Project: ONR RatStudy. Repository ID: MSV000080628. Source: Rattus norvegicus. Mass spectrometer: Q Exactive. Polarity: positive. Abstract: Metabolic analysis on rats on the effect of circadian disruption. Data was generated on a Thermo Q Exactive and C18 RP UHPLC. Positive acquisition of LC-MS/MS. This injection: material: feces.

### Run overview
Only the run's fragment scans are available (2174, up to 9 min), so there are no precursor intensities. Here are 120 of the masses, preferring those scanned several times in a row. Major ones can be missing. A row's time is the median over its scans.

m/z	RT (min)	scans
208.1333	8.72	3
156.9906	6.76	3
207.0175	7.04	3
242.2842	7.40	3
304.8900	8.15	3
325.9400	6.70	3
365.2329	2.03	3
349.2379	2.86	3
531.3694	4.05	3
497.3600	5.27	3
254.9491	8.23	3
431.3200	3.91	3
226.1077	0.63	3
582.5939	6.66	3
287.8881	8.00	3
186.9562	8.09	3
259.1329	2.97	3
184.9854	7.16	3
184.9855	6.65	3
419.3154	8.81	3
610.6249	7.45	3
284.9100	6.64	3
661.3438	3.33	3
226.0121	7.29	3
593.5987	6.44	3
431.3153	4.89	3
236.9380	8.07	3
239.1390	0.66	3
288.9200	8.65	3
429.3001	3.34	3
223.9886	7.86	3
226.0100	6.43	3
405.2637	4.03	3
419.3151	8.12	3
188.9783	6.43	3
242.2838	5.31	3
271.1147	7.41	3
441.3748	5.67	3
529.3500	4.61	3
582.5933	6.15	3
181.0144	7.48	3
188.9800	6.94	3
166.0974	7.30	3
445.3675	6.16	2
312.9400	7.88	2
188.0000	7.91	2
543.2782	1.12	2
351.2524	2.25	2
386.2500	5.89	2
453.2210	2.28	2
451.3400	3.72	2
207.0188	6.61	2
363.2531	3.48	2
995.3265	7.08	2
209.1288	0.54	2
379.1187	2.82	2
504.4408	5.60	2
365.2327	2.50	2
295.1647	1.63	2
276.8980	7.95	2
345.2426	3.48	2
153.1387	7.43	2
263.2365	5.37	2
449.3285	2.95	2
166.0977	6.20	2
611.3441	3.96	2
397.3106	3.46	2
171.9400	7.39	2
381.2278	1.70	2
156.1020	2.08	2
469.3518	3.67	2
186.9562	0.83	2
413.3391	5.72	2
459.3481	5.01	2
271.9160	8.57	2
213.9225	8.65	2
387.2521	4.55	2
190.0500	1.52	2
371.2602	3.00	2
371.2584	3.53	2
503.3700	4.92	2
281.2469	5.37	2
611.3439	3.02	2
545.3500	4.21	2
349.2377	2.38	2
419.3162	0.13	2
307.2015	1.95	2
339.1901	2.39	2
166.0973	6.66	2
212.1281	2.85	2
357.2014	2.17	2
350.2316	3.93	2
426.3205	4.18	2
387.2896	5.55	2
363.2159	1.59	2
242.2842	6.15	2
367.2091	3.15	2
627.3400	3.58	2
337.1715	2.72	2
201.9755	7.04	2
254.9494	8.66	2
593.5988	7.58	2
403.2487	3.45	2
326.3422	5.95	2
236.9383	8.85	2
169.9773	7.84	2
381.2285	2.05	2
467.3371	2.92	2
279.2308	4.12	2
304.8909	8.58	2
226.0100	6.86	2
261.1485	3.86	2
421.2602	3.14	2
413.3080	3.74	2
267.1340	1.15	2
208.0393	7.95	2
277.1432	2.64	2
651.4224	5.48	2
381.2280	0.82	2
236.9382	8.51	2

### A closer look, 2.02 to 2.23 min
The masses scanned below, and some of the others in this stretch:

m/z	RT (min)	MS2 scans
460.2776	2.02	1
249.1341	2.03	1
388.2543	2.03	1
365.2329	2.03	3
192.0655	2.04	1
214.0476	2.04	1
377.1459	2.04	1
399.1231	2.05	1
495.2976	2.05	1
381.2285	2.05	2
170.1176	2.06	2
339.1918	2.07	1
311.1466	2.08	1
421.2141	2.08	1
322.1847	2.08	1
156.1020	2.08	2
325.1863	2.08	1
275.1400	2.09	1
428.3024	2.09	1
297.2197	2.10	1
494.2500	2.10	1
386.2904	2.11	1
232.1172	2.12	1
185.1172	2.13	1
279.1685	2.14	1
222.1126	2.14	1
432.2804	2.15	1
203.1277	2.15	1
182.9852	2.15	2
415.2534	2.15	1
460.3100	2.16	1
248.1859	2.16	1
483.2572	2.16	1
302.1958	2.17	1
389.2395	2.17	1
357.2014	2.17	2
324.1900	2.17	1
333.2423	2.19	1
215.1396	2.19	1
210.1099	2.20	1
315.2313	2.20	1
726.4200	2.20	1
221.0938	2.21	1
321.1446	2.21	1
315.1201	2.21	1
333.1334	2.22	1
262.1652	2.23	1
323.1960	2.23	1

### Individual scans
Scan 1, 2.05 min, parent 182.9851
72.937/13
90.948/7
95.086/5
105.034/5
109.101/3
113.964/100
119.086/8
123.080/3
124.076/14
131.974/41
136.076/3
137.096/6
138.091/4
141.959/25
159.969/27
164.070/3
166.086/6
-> Likely inorganic or metal-containing ion. Estimated probability 0.80.

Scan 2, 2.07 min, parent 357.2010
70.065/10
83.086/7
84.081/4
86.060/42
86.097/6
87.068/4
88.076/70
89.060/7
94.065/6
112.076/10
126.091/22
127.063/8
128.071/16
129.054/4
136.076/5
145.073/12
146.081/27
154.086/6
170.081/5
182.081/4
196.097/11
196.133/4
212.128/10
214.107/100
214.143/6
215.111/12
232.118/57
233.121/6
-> Best ion formula, uncertain: C17H29N2O6+. This ion alone may not settle the call. Estimated probability 0.52.
Peaks:
232.118 C10H18NO5+
214.143 C11H20NO3+
214.107 C10H16NO4+
212.128 C11H18NO3+
196.133 C11H18NO2+
196.097 C10H14NO3+
170.081 C8H12NO3+
154.086 C8H12NO2+
146.081 C6H12NO3+
136.076 C8H10NO+
128.071 C6H10NO2+
126.091 C7H12NO+
112.076 C6H10NO+
94.065 C6H8N+
89.060 C4H9O2+
88.076 C4H10NO+
86.097 C5H12N+
86.060 C4H8NO+
83.086 C6H11+
70.065 C4H8N+

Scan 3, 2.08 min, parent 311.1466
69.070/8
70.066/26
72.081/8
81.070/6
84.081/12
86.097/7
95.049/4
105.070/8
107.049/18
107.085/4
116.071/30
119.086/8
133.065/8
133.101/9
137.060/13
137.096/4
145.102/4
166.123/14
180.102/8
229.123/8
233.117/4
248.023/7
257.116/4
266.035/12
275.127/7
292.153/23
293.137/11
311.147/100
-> Precursor loses H2O to 293.137, 2 H2O to 275.127, 3 H2O to 257.116. By mass alone: 145.102 C11H13+, 119.086 C9H11+, 116.071 C5H10NO2+, 107.085 C8H11+, 105.070 C8H9+, 86.097 C5H12N+, 84.081 C5H10N+, 81.070 C6H9+, 72.081 C4H10N+, 70.066 C4H8N+, 69.070 C5H9+.

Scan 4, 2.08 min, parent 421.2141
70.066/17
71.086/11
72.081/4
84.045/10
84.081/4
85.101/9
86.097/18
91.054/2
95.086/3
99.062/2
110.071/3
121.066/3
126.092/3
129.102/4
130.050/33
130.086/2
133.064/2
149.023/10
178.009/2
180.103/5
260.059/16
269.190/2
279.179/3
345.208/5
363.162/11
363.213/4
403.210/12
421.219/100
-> By mass alone: 130.050 C5H8NO3+, 121.066 C8H9O+, 95.086 C7H11+, 91.054 C7H7+, 86.097 C5H12N+, 85.101 C6H13+, 84.081 C5H10N+, 84.045 C4H6NO+, 72.081 C4H10N+, 71.086 C5H11+, 70.066 C4H8N+.

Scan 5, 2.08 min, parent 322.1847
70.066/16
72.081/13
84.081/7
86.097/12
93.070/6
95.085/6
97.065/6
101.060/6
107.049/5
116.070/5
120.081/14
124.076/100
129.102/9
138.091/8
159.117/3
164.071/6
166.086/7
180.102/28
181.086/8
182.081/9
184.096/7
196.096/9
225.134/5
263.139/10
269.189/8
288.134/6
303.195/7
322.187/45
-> By mass alone: 120.081 C8H10N+, 116.070 C5H10NO2+, 95.085 C7H11+, 93.070 C7H9+, 86.097 C5H12N+, 84.081 C5H10N+, 72.081 C4H10N+, 70.066 C4H8N+.

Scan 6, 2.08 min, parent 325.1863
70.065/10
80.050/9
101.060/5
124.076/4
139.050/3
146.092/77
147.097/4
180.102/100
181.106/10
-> By mass alone: 80.050 C5H6N+, 70.065 C4H8N+. Candidate ion formulas, none certain: C15H25N4O4+, score 0.11.

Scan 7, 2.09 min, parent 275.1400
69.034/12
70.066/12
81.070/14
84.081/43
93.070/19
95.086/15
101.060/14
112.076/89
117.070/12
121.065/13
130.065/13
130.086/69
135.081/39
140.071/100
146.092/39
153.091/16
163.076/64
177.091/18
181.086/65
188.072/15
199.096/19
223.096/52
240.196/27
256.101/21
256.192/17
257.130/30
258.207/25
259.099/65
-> Precursor loses H2O to 257.130. Candidate ion formulas, none certain: C15H19N2O3+, score 0.70. If right, neutral C15H18N2O3, [M+H]+. Under C15H19N2O3+: peaks explained: 257.130 C15H17N2O2+, 188.072 C11H10NO2+, 181.086 C10H13O3+, 177.091 C11H13O2+, 163.076 C10H11O2+, 153.091 C9H13O2+, 140.071 C7H10NO2+, 135.081 C9H11O+, 130.086 C6H12NO2+, 130.065 C9H8N+, 121.065 C8H9O+, 117.070 C9H9+, 112.076 C6H10NO+, 101.060 C5H9O2+, 95.086 C7H11+, 93.070 C7H9+, 84.081 C5H10N+, 81.070 C6H9+, 70.066 C4H8N+, 69.034 C4H5O+.

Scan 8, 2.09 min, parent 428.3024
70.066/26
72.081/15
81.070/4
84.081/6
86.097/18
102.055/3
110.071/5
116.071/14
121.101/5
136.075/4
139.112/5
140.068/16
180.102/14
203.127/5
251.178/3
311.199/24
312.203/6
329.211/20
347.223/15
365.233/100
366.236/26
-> By mass alone: 116.071 C5H10NO2+, 86.097 C5H12N+, 84.081 C5H10N+, 72.081 C4H10N+, 70.066 C4H8N+. Candidate ion formulas, none certain: C23H42NO6+, score 0.23.

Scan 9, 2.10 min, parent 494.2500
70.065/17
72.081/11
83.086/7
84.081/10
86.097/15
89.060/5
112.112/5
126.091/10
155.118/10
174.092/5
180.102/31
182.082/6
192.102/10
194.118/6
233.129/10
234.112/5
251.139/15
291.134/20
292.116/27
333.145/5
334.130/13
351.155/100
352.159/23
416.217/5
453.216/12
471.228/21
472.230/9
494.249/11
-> Best ion formula, uncertain: C24H36N3O8+. Estimated probability 0.59.
Peaks:
494.249 C24H36N3O8+ (precursor)
416.217 C22H30N3O5+ (loss of C2H6O3)
351.155 C17H23N2O6+
334.130 C17H20NO6+
333.145 C17H21N2O5+
291.134 C15H19N2O4+
251.139 C13H19N2O3+
234.112 C13H16NO3+
233.129 C13H17N2O2+
194.118 C11H16NO2+
192.102 C11H14NO2+
182.082 C9H12NO3+
180.102 C10H14NO2+
174.092 C11H12NO+
155.118 C8H15N2O+
126.091 C7H12NO+
112.112 C7H14N+
89.060 C4H9O2+
86.097 C5H12N+
84.081 C5H10N+
83.086 C6H11+
72.081 C4H10N+
70.065 C4H8N+

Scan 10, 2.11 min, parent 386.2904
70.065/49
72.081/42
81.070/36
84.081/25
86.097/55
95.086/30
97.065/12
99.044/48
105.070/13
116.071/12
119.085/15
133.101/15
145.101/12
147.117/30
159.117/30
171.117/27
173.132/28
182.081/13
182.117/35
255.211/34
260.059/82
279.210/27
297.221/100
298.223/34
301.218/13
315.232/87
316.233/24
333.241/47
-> By mass alone: 171.117 C13H15+, 159.117 C12H15+, 147.117 C11H15+, 145.101 C11H13+, 119.085 C9H11+, 116.071 C5H10NO2+, 105.070 C8H9+, 95.086 C7H11+, 86.097 C5H12N+, 84.081 C5H10N+, 81.070 C6H9+, 72.081 C4H10N+, 70.065 C4H8N+.

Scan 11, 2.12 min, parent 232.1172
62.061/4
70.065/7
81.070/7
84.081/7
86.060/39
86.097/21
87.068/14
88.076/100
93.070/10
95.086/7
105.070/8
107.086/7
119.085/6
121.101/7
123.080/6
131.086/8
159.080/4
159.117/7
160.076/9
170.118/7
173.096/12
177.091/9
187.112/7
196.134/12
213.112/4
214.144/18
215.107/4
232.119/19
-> C10H18NO5+; most likely C10H17NO5 as [M+H]+. No structure assigned. This scan alone may not settle the call. Estimated probability 0.72.
Peaks:
232.119 C10H18NO5+ (precursor)
170.118 C9H16NO2+ (loss of CH2O3)
160.076 C10H10NO+
123.080 C8H11O+
119.085 C9H11+
107.086 C8H11+
105.070 C8H9+
95.086 C7H11+
93.070 C7H9+
88.076 C4H10NO+
86.097 C5H12N+
86.060 C4H8NO+
84.081 C5H10N+
81.070 C6H9+
70.065 C4H8N+
62.061 C2H8NO+

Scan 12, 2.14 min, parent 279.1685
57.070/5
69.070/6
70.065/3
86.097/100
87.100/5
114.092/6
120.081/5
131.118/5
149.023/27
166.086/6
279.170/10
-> C15H23N2O3+; most likely C15H22N2O3 as [M+H]+. No structure assigned. Estimated probability 0.97. Likely class: Carboxylic acids and derivatives.
Chance of each structure for C15H22N2O3 [M+H]+:
H-Ile-Phe, CCC(C)C(N)C(=O)NC(Cc1ccccc1)C(=O)O 17%
H-Leu-Phe-OH, CC(C)CC(N)C(=O)NC(Cc1ccccc1)C(=O)O 6%
not listed 77%
Peaks:
279.170 C15H23N2O3+ (precursor)
166.086 C9H12NO2+
149.023 C8H5O3+
131.118 C6H15N2O+
120.081 C8H10N+
114.092 C6H12NO+
86.097 C5H12N+
69.070 C5H9+
57.070 C4H9+

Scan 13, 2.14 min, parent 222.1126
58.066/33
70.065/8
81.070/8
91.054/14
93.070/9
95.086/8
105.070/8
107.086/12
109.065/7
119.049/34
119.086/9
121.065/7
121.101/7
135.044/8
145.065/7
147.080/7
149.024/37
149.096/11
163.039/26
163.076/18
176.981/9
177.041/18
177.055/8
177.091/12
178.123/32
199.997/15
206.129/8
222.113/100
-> C12H16NO3+; most likely C12H15NO3 as [M+H]+. No structure assigned. Estimated probability 0.77.
Peaks:
222.113 C12H16NO3+ (precursor)
178.123 C11H16NO+ (loss of CO2)
177.091 C11H13O2+ (loss of CH3NO)
177.055 C10H9O3+ (loss of C2H7N)
163.076 C10H11O2+ (loss of C2H5NO)
163.039 C9H7O3+ (loss of C3H9N)
149.096 C10H13O+ (loss of C2H3NO2)
149.024 C8H5O3+ (loss of C4H11N)
147.080 C10H11O+ (loss of C2H5NO2)
145.065 C10H9O+ (loss of C2H7NO2)
135.044 C8H7O2+ (loss of C4H9NO)
121.065 C8H9O+
119.086 C9H11+
119.049 C8H7O+
109.065 C7H9O+
107.086 C8H11+
105.070 C8H9+
95.086 C7H11+
93.070 C7H9+
91.054 C7H7+
81.070 C6H9+
70.065 C4H8N+
58.066 C3H8N+

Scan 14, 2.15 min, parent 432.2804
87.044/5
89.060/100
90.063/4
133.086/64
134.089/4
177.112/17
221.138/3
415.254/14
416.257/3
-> [M+NH4]+ of C18H38O10, probably Nonaethylene glycol, OCCOCCOCCOCCOCCOCCOCCOCCOCCO. Estimated probability 0.88. Likely class: Organooxygen compounds.
Chance of each structure for C18H38O10 [M+NH4]+:
Nonaethylene glycol, OCCOCCOCCOCCOCCOCCOCCOCCOCCO 88%
not listed 12%
Peaks:
415.254 C18H39O10+ (loss of NH3)
177.112 C8H17O4+ from *CCOCCOCCOCCO
89.060 C4H9O2+ from *CCOCCO
87.044 C4H7O2+

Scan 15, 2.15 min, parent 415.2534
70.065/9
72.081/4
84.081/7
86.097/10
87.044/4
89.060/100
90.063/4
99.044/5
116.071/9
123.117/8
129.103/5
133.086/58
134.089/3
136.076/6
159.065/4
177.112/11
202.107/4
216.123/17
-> Elutes with scan 14, and together they fit one molecule, C18H38O10, as [M+NH4]+ there and [M+H]+ here. [M+H]+ of C18H38O10, probably Nonaethylene glycol, OCCOCCOCCOCCOCCOCCOCCOCCOCCO. Estimated probability 0.73.
Chance of each structure for C18H38O10 [M+H]+:
Nonaethylene glycol, OCCOCCOCCOCCOCCOCCOCCOCCOCCO 73%
not listed 27%
Peaks:
177.112 C8H17O4+ from *CCOCCOCCOCCO
159.065 C7H11O4+
123.117 C9H15+
99.044 C5H7O2+
89.060 C4H9O2+ from *CCOCCO
87.044 C4H7O2+

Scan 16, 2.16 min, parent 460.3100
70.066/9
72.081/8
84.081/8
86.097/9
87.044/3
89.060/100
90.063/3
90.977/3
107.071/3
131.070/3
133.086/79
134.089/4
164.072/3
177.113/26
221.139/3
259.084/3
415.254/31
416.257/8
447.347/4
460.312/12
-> Tentatively PEG-10EO, CCOCCOCCOCCOCCOCCOCCOCCOCCOCCO (C20H42O10, [M+NH4]+). Estimated probability 0.53. Likely class: Organooxygen compounds.
Chance of each structure for C20H42O10 [M+NH4]+:
PEG-10EO, CCOCCOCCOCCOCCOCCOCCOCCOCCOCCO 53%
not listed 47%
Peaks:
460.312 C20H46NO10+ (precursor)
415.254 C18H39O10+ (loss of C2H7N)
177.113 C8H17O4+
89.060 C4H9O2+

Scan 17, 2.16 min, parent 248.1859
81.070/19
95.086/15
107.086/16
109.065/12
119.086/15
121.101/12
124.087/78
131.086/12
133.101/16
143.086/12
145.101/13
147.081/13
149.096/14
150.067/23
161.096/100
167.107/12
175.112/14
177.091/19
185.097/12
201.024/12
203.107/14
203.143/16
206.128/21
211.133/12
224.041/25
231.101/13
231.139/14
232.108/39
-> Unknown.

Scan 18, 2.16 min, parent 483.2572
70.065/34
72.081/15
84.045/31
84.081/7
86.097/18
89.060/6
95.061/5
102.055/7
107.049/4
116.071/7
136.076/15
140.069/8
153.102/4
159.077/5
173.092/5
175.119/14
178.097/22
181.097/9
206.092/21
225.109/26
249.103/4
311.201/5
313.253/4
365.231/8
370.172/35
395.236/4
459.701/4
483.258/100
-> By mass alone: 116.071 C5H10NO2+, 102.055 C4H8NO2+, 95.061 C5H7N2+, 89.060 C4H9O2+, 86.097 C5H12N+, 84.081 C5H10N+, 84.045 C4H6NO+, 72.081 C4H10N+, 70.065 C4H8N+.

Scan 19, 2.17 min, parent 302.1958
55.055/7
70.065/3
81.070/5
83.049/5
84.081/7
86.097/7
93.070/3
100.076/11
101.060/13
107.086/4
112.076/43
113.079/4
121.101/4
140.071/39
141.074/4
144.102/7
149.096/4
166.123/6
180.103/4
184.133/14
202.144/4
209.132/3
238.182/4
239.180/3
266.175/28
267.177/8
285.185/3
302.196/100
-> C15H28NO5+; most likely C15H27NO5 as [M+H]+. No structure assigned. Estimated probability 0.89.
Peaks:
302.196 C15H28NO5+ (precursor)
266.175 C15H24NO3+ (loss of 2 H2O)
238.182 C14H24NO2+ (loss of CH2O2 + H2O)
202.144 C10H20NO3+
184.133 C10H18NO2+
166.123 C10H16NO+
149.096 C10H13O+
144.102 C7H14NO2+
140.071 C7H10NO2+
112.076 C6H10NO+
107.086 C8H11+
101.060 C5H9O2+
100.076 C5H10NO+
93.070 C7H9+
86.097 C5H12N+
84.081 C5H10N+
83.049 C5H7O+
81.070 C6H9+
70.065 C4H8N+
55.055 C4H7+

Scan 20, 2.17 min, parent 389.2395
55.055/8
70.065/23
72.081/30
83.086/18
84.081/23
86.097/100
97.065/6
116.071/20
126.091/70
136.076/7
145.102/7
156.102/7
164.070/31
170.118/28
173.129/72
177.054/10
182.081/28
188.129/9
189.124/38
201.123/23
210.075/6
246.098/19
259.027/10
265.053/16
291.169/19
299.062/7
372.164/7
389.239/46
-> Best ion formula, uncertain: C17H33N4O6+. Estimated probability 0.55.
Chance of each structure for C17H32N4O6 [M+H]+:
CCC(C)C(NC(=O)C(N)CO)C(=O)NC(C(=O)NC(C)C(=O)O)C(C)C 19%
not listed 81%
Peaks:
389.239 C17H33N4O6+ (precursor)
291.169 C16H23N2O3+
246.098 C10H16NO6+
210.075 C10H12NO4+
201.123 C9H17N2O3+
189.124 C8H17N2O3+
188.129 C9H18NO3+
182.081 C9H12NO3+
177.054 C10H9O3+
173.129 C8H17N2O2+
170.118 C9H16NO2+
164.070 C9H10NO2+
156.102 C8H14NO2+
145.102 C11H13+
136.076 C8H10NO+
126.091 C7H12NO+
116.071 C5H10NO2+
97.065 C6H9O+
86.097 C5H12N+
84.081 C5H10N+
83.086 C6H11+
72.081 C4H10N+
70.065 C4H8N+
55.055 C4H7+

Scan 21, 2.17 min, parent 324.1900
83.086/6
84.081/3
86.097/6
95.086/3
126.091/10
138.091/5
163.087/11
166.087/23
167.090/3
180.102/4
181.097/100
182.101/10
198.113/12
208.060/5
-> Best ion formula, uncertain: C14H27N3NaO4+. This scan alone may not settle the call. Estimated probability 0.64.
Peaks:
198.113 C10H16NO3+
181.097 C9H13N2O2+
166.087 C9H12NO2+
163.087 C9H11N2O+
138.091 C8H12NO+
126.091 C7H12NO+
86.097 C5H12N+
83.086 C6H11+

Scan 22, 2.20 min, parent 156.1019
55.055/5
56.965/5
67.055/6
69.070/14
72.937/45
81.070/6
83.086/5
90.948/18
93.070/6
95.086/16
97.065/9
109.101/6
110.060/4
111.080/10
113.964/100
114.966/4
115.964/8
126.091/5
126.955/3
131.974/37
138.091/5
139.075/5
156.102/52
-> Ion formula C8H14NO2+; adduct and structure open. Much of the strong signal is not assigned to this ion.

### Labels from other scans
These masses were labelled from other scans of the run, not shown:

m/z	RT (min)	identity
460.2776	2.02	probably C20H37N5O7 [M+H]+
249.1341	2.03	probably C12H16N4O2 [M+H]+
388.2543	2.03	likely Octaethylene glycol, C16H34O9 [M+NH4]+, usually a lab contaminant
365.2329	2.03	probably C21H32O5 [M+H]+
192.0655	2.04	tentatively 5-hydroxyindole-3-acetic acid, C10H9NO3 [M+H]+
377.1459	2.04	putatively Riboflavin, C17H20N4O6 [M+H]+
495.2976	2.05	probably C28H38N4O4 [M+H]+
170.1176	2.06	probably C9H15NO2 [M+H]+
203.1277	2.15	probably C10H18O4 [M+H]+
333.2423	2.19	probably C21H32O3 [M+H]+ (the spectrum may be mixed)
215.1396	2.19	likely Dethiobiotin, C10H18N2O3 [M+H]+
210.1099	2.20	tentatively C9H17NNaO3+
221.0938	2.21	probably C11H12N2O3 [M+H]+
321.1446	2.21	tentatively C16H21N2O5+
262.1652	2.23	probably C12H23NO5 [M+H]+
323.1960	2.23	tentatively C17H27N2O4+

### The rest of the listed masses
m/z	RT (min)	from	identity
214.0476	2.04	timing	probably [M+Na]+ of the molecule that gives 192.0655 (tentatively 5-hydroxyindole-3-acetic acid)
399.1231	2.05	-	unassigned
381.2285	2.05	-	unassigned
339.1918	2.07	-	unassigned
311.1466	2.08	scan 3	unassigned
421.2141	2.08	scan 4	unassigned
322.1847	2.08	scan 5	unassigned
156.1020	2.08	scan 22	probably C8H14NO2+ (the spectrum may be mixed)
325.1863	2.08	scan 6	unassigned
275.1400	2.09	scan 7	unassigned
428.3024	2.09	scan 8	unassigned
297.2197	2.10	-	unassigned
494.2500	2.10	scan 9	tentatively C24H36N3O8+
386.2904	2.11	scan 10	unassigned
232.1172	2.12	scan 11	probably C10H17NO5 [M+H]+
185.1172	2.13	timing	probably [M+H-H2O]+ of the molecule that gives 203.1277 (C10H18O4)
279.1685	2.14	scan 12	probably C15H22N2O3 [M+H]+
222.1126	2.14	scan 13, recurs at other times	probably C12H15NO3 [M+H]+ (perhaps background, or a peak's tail)
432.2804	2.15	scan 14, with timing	probably [M+NH4]+ of the molecule that gives 415.2534 (likely Nonaethylene glycol), usually a lab contaminant
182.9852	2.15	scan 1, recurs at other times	probably an inorganic or metal-containing ion (perhaps background, or a peak's tail)
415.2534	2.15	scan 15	likely Nonaethylene glycol, C18H38O10 [M+H]+, usually a lab contaminant
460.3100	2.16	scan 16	tentatively PEG-10EO, C20H42O10 [M+NH4]+, usually a lab contaminant
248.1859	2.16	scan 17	unassigned
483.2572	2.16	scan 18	unassigned
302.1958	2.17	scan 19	probably C15H27NO5 [M+H]+
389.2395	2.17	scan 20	tentatively C17H33N4O6+
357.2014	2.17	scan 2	tentatively C17H29N2O6+
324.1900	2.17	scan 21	tentatively C14H27N3NaO4+
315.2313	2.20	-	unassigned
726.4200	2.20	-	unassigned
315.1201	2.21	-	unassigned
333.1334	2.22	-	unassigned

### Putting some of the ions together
- At 2.04 min, 2 masses probably come from one molecule, tentatively 5-hydroxyindole-3-acetic acid (C10H9NO3): 192.0655 [M+H]+ and 214.0476 [M+Na]+.
- At 2.15 min, 2 masses probably come from one molecule, C10H18O4: 203.1277 [M+H]+ and 185.1172 [M+H-H2O]+.
- At 2.15 min, 2 masses probably come from one molecule, likely Nonaethylene glycol (C18H38O10), usually a lab contaminant: 415.2534 [M+H]+ and 432.2804 [M+NH4]+.